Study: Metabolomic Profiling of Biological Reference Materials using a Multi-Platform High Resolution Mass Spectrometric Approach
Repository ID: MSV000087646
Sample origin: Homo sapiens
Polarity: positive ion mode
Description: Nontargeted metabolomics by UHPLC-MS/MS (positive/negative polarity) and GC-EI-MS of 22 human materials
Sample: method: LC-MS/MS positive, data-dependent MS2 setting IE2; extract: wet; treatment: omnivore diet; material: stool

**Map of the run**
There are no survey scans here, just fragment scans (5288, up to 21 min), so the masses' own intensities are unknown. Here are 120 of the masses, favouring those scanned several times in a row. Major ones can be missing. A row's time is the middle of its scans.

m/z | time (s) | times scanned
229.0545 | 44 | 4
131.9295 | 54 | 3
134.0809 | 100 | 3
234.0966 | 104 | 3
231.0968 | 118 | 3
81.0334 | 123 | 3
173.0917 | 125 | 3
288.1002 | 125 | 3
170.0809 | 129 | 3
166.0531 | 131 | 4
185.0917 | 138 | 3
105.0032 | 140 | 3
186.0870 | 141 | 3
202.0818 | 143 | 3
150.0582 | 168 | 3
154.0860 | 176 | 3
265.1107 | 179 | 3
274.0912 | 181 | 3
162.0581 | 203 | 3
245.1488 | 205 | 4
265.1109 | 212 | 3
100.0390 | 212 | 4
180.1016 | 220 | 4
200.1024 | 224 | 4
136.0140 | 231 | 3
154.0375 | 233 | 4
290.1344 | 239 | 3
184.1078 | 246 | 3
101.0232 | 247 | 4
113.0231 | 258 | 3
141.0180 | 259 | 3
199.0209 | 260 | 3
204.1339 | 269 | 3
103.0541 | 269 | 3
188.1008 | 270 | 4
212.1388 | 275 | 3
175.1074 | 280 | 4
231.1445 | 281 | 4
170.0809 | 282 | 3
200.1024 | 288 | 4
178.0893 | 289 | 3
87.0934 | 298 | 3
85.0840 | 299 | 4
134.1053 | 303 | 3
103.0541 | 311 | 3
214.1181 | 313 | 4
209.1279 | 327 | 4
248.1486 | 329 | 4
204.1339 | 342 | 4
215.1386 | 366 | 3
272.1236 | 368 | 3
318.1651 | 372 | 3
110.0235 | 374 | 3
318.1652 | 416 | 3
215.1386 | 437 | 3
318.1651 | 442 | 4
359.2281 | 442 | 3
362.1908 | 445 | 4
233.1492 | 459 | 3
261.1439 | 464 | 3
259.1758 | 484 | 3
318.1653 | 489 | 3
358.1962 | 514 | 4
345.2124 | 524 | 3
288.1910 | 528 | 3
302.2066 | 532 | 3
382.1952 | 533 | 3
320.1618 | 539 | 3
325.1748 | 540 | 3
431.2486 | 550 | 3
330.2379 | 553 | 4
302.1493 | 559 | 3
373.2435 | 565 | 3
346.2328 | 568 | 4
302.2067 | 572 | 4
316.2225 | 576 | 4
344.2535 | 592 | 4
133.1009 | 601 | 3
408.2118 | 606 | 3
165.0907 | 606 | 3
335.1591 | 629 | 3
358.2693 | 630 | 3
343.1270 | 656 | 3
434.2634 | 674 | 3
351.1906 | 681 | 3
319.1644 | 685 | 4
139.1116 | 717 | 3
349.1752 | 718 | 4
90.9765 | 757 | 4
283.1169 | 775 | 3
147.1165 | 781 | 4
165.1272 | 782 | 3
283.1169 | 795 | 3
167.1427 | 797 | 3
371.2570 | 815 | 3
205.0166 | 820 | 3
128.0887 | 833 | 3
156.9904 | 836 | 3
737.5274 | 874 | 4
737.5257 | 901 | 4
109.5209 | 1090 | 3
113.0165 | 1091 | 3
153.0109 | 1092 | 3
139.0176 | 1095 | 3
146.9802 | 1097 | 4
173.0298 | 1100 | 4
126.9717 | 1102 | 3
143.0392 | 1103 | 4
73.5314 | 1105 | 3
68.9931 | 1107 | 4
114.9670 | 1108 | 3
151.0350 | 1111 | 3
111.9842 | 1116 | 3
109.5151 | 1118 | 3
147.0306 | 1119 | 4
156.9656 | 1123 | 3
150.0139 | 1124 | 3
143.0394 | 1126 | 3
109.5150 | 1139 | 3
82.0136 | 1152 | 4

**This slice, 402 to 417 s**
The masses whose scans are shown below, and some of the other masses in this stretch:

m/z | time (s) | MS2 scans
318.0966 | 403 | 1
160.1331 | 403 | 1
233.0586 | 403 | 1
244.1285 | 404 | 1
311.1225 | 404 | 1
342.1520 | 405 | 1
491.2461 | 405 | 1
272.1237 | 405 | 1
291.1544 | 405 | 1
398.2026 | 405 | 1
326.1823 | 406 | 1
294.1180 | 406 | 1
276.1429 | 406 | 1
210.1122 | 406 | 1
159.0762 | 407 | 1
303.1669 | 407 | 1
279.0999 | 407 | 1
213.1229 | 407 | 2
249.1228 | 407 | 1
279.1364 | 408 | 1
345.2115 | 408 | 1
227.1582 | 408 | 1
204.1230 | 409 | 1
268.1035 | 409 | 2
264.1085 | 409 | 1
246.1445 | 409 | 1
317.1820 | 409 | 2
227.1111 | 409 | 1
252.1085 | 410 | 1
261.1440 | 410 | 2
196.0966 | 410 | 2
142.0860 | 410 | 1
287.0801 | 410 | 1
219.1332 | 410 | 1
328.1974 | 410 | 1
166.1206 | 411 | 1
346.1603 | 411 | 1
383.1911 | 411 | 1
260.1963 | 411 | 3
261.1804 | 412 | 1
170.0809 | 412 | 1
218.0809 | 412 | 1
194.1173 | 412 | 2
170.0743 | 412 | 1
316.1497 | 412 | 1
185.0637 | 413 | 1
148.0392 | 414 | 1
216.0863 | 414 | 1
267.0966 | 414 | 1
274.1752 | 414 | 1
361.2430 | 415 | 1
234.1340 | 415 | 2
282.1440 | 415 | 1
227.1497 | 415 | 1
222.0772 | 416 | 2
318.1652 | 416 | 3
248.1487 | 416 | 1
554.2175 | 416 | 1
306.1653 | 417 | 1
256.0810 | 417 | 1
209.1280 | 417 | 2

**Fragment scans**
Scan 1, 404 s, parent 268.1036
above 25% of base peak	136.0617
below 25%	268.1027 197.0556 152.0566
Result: Likely Adenosine, Nc1ncnc2c1ncn2C1OC(CO)C(O)C1O (C10H13N5O4, [M+H]+).
Structure candidates for C10H13N5O4 [M+H]+, most likely first:
  Adenosine, Nc1ncnc2c1ncn2C1OC(CO)C(O)C1O 0.72
  something else 0.28
Peak formulas, by exact mass:
  136.0617: C5H6N5+ protonated adenine
  152.0566: C5H6N5O+
  197.0556: C8H9N2O4+ loss of C2H5N3
  268.1027: C10H14N5O4+ (precursor)

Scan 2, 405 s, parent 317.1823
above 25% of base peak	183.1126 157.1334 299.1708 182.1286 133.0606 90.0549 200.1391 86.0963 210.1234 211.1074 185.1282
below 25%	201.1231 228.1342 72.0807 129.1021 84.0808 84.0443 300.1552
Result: [M+H]+ of C13H24N4O5; a weak lead is Gln-Val-Ala, CC(NC(=O)C(NC(=O)C(N)CCC(N)=O)C(C)C)C(=O)O or something close to it.
Structure candidates for C13H24N4O5 [M+H]+, most likely first:
  Gln-Val-Ala, CC(NC(=O)C(NC(=O)C(N)CCC(N)=O)C(C)C)C(=O)O 0.36
  something else 0.64
Peak formulas, by exact mass:
  72.0807: C4H10N+
  84.0443: C4H6NO+
  84.0808: C5H10N+
  86.0963: C5H12N+
  90.0549: C3H8NO2+
  129.1021: C6H13N2O+
  133.0606: C4H9N2O3+
  157.1334: C8H17N2O+
  182.1286: C9H16N3O+
  183.1126: C9H15N2O2+
  185.1282: C9H17N2O2+
  200.1391: C9H18N3O2+
  201.1231: C9H17N2O3+
  210.1234: C10H16N3O2+
  211.1074: C10H15N2O3+
  228.1342: C10H18N3O3+ loss of C3H7NO2
  299.1708: C13H23N4O4+ loss of H2O
  300.1552: C13H22N3O5+ loss of NH3

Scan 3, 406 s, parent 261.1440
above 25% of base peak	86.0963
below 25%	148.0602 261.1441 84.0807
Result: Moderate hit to Leu-Glu, CC(C)CC(N)C(=O)NC(CCC(=O)O)C(=O)O; C11H20N2O5 as [M+H]+. The formula is firmer than the structure. The isomer Isoleucylglutamate (CCC(C)C(N)C(=O)NC(CCC(=O)O)C(=O)O) fits about as well.
Peak formulas, by exact mass:
  84.0807: C5H10N+
  86.0963: C5H12N+
  148.0602: C5H10NO4+
  261.1441: C11H21N2O5+ (precursor)

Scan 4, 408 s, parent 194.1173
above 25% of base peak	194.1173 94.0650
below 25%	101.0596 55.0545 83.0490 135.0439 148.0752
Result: The ion is C11H16NO2+.
Peak formulas, by exact mass:
  55.0545: C4H7+
  83.0490: C5H7O+
  94.0650: C6H8N+
  101.0596: C5H9O2+ loss of C6H7N
  135.0439: C8H7O2+ loss of C3H9N
  148.0752: C9H10NO+ loss of C2H6O
  194.1173: C11H16NO2+ (precursor)

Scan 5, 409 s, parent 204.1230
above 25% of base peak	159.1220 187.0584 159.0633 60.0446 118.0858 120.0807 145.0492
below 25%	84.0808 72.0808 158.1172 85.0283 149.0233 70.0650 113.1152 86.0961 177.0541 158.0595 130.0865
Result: The ion is C9H18NO4+. A better scan would help confirm this. Much of the strong signal is not assigned to this ion.

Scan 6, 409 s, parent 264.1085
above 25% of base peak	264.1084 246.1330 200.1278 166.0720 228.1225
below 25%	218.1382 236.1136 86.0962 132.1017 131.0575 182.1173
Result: Losses from the precursor: CO to 236.1136. Fragments with one fitting formula: 166.0720 C6H8N5O+, 132.1017 C6H14NO2+, 86.0962 C5H12N+. Formula: undetermined. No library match.

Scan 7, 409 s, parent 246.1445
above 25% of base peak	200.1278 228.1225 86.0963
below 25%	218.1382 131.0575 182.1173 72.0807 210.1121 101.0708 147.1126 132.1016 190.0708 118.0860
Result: Likely formula C10H19N3O4 ([M+H]+, ion C10H20N3O4+).

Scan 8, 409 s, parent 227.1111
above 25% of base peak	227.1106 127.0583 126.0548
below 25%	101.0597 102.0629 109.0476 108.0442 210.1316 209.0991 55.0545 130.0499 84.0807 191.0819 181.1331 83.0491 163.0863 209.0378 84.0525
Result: Likely formula C11H15NO4 ([M+H]+, ion C11H16NO4+). What was isolated is the M+1 isotope of that ion.

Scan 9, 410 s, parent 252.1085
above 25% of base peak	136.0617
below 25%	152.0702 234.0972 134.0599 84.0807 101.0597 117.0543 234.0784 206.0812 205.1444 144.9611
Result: Likely Deoxyadenosine, Nc1ncnc2c1ncn2C1CC(O)C(CO)O1 or a close isomer (C10H13N5O3, [M+H]+).
Structure candidates for C10H13N5O3 [M+H]+, most likely first:
  Deoxyadenosine, Nc1ncnc2c1ncn2C1CC(O)C(CO)O1 0.44
  cordycepin, Nc1ncnc2c1ncn2C1OC(CO)CC1O 0.09
  5'-deoxyadenosine, CC1OC(n2cnc3c(N)ncnc32)C(O)C1O 0.06
  Oxetanocin A, Nc1ncnc2c1ncn2C1OC(CO)C1CO 0.05
  something else 0.36
Peak formulas, by exact mass:
  84.0807: C5H10N+
  101.0597: C5H9O2+
  117.0543: C5H9O3+
  134.0599: C8H8NO+
  136.0617: C5H6N5+
  152.0702: C8H10NO2+
  234.0972: C10H12N5O2+ loss of H2O

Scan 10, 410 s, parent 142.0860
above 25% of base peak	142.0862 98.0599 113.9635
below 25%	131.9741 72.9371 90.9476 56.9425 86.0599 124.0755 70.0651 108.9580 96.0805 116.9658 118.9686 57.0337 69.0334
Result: The ion is C7H12NO2+. Possibly formed in the source.

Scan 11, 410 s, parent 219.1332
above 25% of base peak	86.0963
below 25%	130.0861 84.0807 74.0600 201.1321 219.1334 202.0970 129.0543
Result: Likely formula C9H18N2O4 ([M+H]+, ion C9H19N2O4+). Class: Carboxylic acids and derivatives.
Structure candidates for C9H18N2O4 [M+H]+, most likely first:
  Leu-Ser, CC(C)CC(N)C(=O)NC(CO)C(=O)O 0.09
  isoleucylserine, CCC(C)C(N)C(=O)NC(CO)C(=O)O 0.07
  something else 0.84
Peak formulas, by exact mass:
  74.0600: C3H8NO+
  84.0807: C5H10N+
  86.0963: C5H12N+
  129.0543: C6H9O3+ loss of C3H10N2O
  130.0861: C6H12NO2+ loss of C3H7NO2
  219.1334: C9H19N2O4+ (precursor)

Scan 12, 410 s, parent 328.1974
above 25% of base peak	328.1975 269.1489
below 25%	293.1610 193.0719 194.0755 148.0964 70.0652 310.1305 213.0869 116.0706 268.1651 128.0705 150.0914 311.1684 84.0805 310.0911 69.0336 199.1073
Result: Ion formula probably C14H26N5O4+.
Peak formulas, by exact mass:
  69.0336: C4H5O+
  70.0652: C4H8N+
  84.0805: C5H10N+
  116.0706: C5H10NO2+
  128.0705: C6H10NO2+
  148.0964: C6H14NO3+
  150.0914: C9H12NO+
  199.1073: C9H15N2O3+
  213.0869: C9H13N2O4+
  268.1651: C13H22N3O3+ loss of CH4N2O
  269.1489: C13H21N2O4+ loss of CH5N3
  293.1610: C14H21N4O3+ loss of H2O + NH3
  328.1975: C14H26N5O4+ (precursor)

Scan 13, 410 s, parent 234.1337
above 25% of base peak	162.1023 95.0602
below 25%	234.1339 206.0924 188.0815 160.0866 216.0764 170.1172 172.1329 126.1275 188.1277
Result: Fragments with one fitting formula: 172.1329 C9H18NO2+, 170.1172 C9H16NO2+, 162.1023 C9H12N3+, 160.0866 C9H10N3+, 126.1275 C8H16N+, 95.0602 C5H7N2+. Candidate ion formulas, none certain: C11H16N5O+ 0.36. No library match.

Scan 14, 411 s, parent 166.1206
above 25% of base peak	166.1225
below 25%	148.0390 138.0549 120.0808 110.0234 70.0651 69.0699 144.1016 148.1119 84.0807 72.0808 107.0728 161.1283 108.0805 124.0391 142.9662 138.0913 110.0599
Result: Fragments with one fitting formula: 148.1119 C10H14N+, 120.0808 C8H10N+, 110.0599 C6H8NO+, 108.0805 C7H10N+, 84.0807 C5H10N+, 72.0808 C4H10N+, 70.0651 C4H8N+, 69.0699 C5H9+. Often a marker: 120.0808 (phenylalanine immonium); isomers are possible. Formula: undetermined. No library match.

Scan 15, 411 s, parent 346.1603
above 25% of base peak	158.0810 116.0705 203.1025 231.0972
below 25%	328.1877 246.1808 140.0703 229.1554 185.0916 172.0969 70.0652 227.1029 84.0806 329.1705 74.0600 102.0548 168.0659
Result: Likely formula C14H23N3O7 ([M+H]+, ion C14H24N3O7+).
Peak formulas, by exact mass:
  70.0652: C4H8N+
  74.0600: C3H8NO+
  84.0806: C5H10N+
  102.0548: C4H8NO2+
  116.0705: C5H10NO2+
  140.0703: C7H10NO2+
  158.0810: C7H12NO3+
  168.0659: C8H10NO3+
  172.0969: C8H14NO3+
  185.0916: C8H13N2O3+
  203.1025: C8H15N2O4+
  227.1029: C10H15N2O4+
  231.0972: C9H15N2O5+
  246.1808: C11H24N3O3+ loss of C3O4

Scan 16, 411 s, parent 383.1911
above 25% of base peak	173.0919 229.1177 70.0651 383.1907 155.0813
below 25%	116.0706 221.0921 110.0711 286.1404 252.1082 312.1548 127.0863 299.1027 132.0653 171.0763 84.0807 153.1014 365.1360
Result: Ion formula probably C17H27N4O6+. A better scan would help confirm this.
Structure candidates for C17H26N4O6 [M+H]+, most likely first:
  O=C(O)C1CCCN1C(=O)CNC(=O)C1CC(O)CN1C(=O)C1CCCN1 (in silico) 0.13
  something else 0.87
Peak formulas, by exact mass:
  70.0651: C4H8N+
  84.0807: C5H10N+
  110.0711: C5H8N3+
  116.0706: C5H10NO2+
  127.0863: C6H11N2O+
  132.0653: C5H10NO3+
  153.1014: C8H13N2O+
  155.0813: C7H11N2O2+
  171.0763: C7H11N2O3+
  173.0919: C7H13N2O3+
  221.0921: C11H13N2O3+
  229.1177: C10H17N2O4+
  286.1404: C14H22O6+•
  312.1548: C14H22N3O5+ loss of C3H5NO
  383.1907: C17H27N4O6+ (precursor)

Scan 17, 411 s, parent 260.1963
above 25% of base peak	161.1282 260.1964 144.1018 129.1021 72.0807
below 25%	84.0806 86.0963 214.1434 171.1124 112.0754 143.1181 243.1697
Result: Likely formula C12H25N3O3 ([M+H]+, ion C12H26N3O3+).
Peak formulas, by exact mass:
  72.0807: C4H10N+
  84.0806: C5H10N+
  86.0963: C5H12N+
  112.0754: C6H10NO+
  129.1021: C6H13N2O+
  143.1181: C7H15N2O+
  144.1018: C7H14NO2+
  161.1282: C7H17N2O2+ loss of C5H9NO
  171.1124: C8H15N2O2+ loss of C4H11NO
  214.1434: C11H20NO3+ loss of CH6N2
  243.1697: C12H23N2O3+ loss of NH3
  260.1964: C12H26N3O3+ (precursor)

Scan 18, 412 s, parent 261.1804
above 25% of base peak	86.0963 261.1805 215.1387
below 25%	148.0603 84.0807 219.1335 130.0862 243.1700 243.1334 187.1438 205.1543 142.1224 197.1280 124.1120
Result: Likely formula C12H24N2O4 ([M+H]+, ion C12H25N2O4+).
Peak formulas, by exact mass:
  84.0807: C5H10N+
  86.0963: C5H12N+
  124.1120: C8H14N+
  130.0862: C6H12NO2+
  142.1224: C8H16NO+
  148.0603: C5H10NO4+
  187.1438: C9H19N2O2+ loss of C3H6O2
  197.1280: C10H17N2O2+
  205.1543: C9H21N2O3+ loss of C3H4O
  215.1387: C10H19N2O3+ loss of C2H6O
  219.1335: C9H19N2O4+ loss of C3H6
  243.1700: C12H23N2O3+ loss of H2O
  261.1805: C12H25N2O4+ (precursor)

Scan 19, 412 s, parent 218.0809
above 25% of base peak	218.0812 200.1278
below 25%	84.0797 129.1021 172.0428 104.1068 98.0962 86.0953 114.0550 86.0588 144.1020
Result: Ion formula probably C12H12NO3+. This ion alone may not settle the call.

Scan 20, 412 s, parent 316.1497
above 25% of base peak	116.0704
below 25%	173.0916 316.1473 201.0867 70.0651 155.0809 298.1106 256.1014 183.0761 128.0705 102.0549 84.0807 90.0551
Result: Likely formula C13H21N3O6 ([M+H]+, ion C13H22N3O6+). Class: Polypeptides.
Structure candidates for C13H21N3O6 [M+H]+, most likely first:
  Glu-Ala-Pro, CC(NC(=O)C(N)CCC(=O)O)C(=O)N1CCCC1C(=O)O 0.48
  something else 0.52
Peak formulas, by exact mass:
  70.0651: C4H8N+
  84.0807: C5H10N+
  90.0551: C3H8NO2+
  102.0549: C4H8NO2+
  116.0704: C5H10NO2+
  128.0705: C6H10NO2+
  155.0809: C7H11N2O2+
  173.0916: C7H13N2O3+
  183.0761: C8H11N2O3+
  201.0867: C8H13N2O4+
  316.1473: C13H22N3O6+ (precursor)

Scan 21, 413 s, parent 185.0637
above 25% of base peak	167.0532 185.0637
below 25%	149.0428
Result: Likely siloxane background ion.

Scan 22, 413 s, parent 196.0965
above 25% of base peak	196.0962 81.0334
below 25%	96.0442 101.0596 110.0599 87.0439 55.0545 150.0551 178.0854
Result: Likely formula C10H13NO3 ([M+H]+, ion C10H14NO3+).
Peak formulas, by exact mass:
  55.0545: C4H7+
  81.0334: C5H5O+
  87.0439: C4H7O2+
  96.0442: C5H6NO+
  101.0596: C5H9O2+ loss of C5H5NO
  110.0599: C6H8NO+ loss of C4H6O2
  150.0551: C8H8NO2+ loss of C2H6O
  178.0854: C10H12NO2+ loss of H2O
  196.0962: C10H14NO3+ (precursor)

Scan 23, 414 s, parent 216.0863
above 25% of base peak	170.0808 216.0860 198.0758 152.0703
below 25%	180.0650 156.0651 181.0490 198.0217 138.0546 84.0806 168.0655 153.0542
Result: Likely formula C9H13NO5 ([M+H]+, ion C9H14NO5+).
Peak formulas, by exact mass:
  84.0806: C5H10N+
  138.0546: C7H8NO2+ loss of C2H6O3
  152.0703: C8H10NO2+ loss of CH2O2 + H2O
  153.0542: C8H9O3+ loss of CH5NO2
  156.0651: C7H10NO3+ loss of C2H4O2
  168.0655: C8H10NO3+ loss of CH4O2
  170.0808: C8H12NO3+ loss of CH2O2
  180.0650: C9H10NO3+ loss of 2 H2O
  181.0490: C9H9O4+ loss of H2O + NH3
  198.0758: C9H12NO4+ loss of H2O
  216.0860: C9H14NO5+ (precursor)

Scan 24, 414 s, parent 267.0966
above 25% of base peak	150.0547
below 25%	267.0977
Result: Likely formula C12H14N2O5 ([M+H]+, ion C12H15N2O5+).
Structure candidates for C12H14N2O5 [M+H]+, most likely first:
  O=C(O)CCC(=O)NC(Cc1ccncc1)C(=O)O (in silico) 0.16
  something else 0.84
Peak formulas, by exact mass:
  150.0547: C8H8NO2+
  267.0977: C12H15N2O5+ (precursor)

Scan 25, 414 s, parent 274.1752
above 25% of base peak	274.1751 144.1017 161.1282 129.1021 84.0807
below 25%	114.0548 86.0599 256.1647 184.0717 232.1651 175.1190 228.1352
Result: Likely formula C12H23N3O4 ([M+H]+, ion C12H24N3O4+).
Peak formulas, by exact mass:
  84.0807: C5H10N+
  86.0599: C4H8NO+
  114.0548: C5H8NO2+
  129.1021: C6H13N2O+
  144.1017: C7H14NO2+
  161.1282: C7H17N2O2+
  232.1651: C10H22N3O3+ loss of C2H2O
  256.1647: C12H22N3O3+ loss of H2O
  274.1751: C12H24N3O4+ (precursor)

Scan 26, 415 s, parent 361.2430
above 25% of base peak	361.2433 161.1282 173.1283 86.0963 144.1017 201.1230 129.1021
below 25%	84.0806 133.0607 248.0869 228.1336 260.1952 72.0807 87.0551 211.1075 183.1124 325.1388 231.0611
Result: Candidate ion formulas, none certain: C16H33N4O5+ 0.57. Top candidate: [M+H]+ of C16H32N4O5. If C16H33N4O5+: fragment formulas: 228.1336 C10H18N3O3+, 201.1230 C9H17N2O3+, 183.1124 C9H15N2O2+, 173.1283 C8H17N2O2+, 161.1282 C7H17N2O2+, 144.1017 C7H14NO2+, 133.0607 C4H9N2O3+, 129.1021 C6H13N2O+, 87.0551 C3H7N2O+, 86.0963 C5H12N+, 84.0806 C5H10N+, 72.0807 C4H10N+. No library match.

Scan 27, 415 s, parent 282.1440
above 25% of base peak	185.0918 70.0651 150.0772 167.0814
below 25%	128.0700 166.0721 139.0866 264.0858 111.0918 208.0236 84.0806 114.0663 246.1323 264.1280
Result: Fragments with one fitting formula: 167.0814 C8H11N2O2+, 150.0772 C6H8N5+, 139.0866 C7H11N2O+, 128.0700 C6H10NO2+, 114.0663 C4H8N3O+, 111.0918 C6H11N2+, 84.0806 C5H10N+, 70.0651 C4H8N+. Often a marker: 70.0651 (proline immonium); isomers are possible. Formula: undetermined. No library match.

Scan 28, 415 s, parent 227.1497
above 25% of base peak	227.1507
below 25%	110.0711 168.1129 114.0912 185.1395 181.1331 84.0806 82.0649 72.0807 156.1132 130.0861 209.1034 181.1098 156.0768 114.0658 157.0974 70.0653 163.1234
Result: Likely formula C10H18N4O2 ([M+H]+, ion C10H19N4O2+).
Peak formulas, by exact mass:
  70.0653: C4H8N+
  72.0807: C4H10N+
  82.0649: C5H8N+
  84.0806: C5H10N+
  110.0711: C5H8N3+
  114.0658: C4H8N3O+
  114.0912: C6H12NO+
  130.0861: C6H12NO2+ loss of C4H7N3
  156.0768: C6H10N3O2+ loss of C4H9N
  156.1132: C7H14N3O+ loss of C3H5NO
  157.0974: C7H13N2O2+ loss of C3H6N2
  168.1129: C8H14N3O+ loss of C2H5NO
  185.1395: C8H17N4O+ loss of C2H2O
  227.1507: C10H19N4O2+ (precursor)

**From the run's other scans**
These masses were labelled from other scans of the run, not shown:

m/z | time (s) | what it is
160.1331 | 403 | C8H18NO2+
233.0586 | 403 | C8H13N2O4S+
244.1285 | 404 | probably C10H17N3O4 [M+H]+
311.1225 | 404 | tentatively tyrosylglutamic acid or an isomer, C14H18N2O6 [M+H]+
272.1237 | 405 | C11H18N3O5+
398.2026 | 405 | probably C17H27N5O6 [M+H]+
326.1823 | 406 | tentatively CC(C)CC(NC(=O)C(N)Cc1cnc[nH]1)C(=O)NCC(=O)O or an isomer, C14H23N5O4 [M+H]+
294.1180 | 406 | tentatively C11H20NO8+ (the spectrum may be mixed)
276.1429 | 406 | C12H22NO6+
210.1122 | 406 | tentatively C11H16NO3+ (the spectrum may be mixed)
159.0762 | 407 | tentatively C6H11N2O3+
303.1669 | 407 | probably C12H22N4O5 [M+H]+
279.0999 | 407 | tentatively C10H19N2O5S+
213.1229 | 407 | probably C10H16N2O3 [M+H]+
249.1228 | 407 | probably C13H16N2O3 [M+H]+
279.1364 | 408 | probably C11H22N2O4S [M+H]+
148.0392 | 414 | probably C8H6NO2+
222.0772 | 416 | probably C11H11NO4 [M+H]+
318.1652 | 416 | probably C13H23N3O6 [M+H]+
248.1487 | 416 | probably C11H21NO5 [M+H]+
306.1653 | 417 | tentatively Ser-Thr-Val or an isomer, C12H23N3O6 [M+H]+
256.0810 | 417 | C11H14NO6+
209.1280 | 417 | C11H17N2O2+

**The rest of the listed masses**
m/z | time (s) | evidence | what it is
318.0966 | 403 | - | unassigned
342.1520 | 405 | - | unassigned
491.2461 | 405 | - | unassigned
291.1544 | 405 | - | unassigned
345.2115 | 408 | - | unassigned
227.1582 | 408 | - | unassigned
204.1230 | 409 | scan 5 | probably C9H18NO4+ (the spectrum may be mixed)
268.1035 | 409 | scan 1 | likely Adenosine, C10H13N5O4 [M+H]+
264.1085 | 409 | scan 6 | unassigned
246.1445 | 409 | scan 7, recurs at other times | probably C10H19N3O4 [M+H]+ (perhaps background, or a peak's tail)
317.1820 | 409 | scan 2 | tentatively Gln-Val-Ala or an isomer, C13H24N4O5 [M+H]+
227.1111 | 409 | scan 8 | perhaps an isotope peak of C11H16NO4+
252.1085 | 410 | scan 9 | likely Deoxyadenosine or an isomer, C10H13N5O3 [M+H]+
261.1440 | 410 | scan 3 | tentatively Leu-Glu or an isomer, C11H20N2O5 [M+H]+
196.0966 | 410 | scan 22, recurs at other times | probably C10H13NO3 [M+H]+ (perhaps background, or a peak's tail)
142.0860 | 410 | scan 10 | probably C7H12NO2+
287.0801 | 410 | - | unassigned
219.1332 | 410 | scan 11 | probably C9H18N2O4 [M+H]+
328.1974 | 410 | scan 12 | tentatively C14H26N5O4+
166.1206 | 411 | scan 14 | unassigned
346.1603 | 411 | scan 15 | probably C14H23N3O7 [M+H]+
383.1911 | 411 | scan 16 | tentatively C17H27N4O6+
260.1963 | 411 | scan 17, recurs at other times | probably C12H25N3O3 [M+H]+ (perhaps background, or a peak's tail)
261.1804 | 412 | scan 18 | probably C12H24N2O4 [M+H]+
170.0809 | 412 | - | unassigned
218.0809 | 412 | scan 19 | tentatively C12H12NO3+
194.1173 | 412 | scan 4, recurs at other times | C11H16NO2+ (perhaps background, or a peak's tail)
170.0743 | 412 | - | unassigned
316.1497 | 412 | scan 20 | probably C13H21N3O6 [M+H]+
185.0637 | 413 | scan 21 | probably a siloxane background ion
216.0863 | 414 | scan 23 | probably C9H13NO5 [M+H]+
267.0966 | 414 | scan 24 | probably C12H14N2O5 [M+H]+
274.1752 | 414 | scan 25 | probably C12H23N3O4 [M+H]+
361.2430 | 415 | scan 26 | unassigned
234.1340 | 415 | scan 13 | unassigned
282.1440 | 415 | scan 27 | unassigned
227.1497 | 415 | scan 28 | probably C10H18N4O2 [M+H]+
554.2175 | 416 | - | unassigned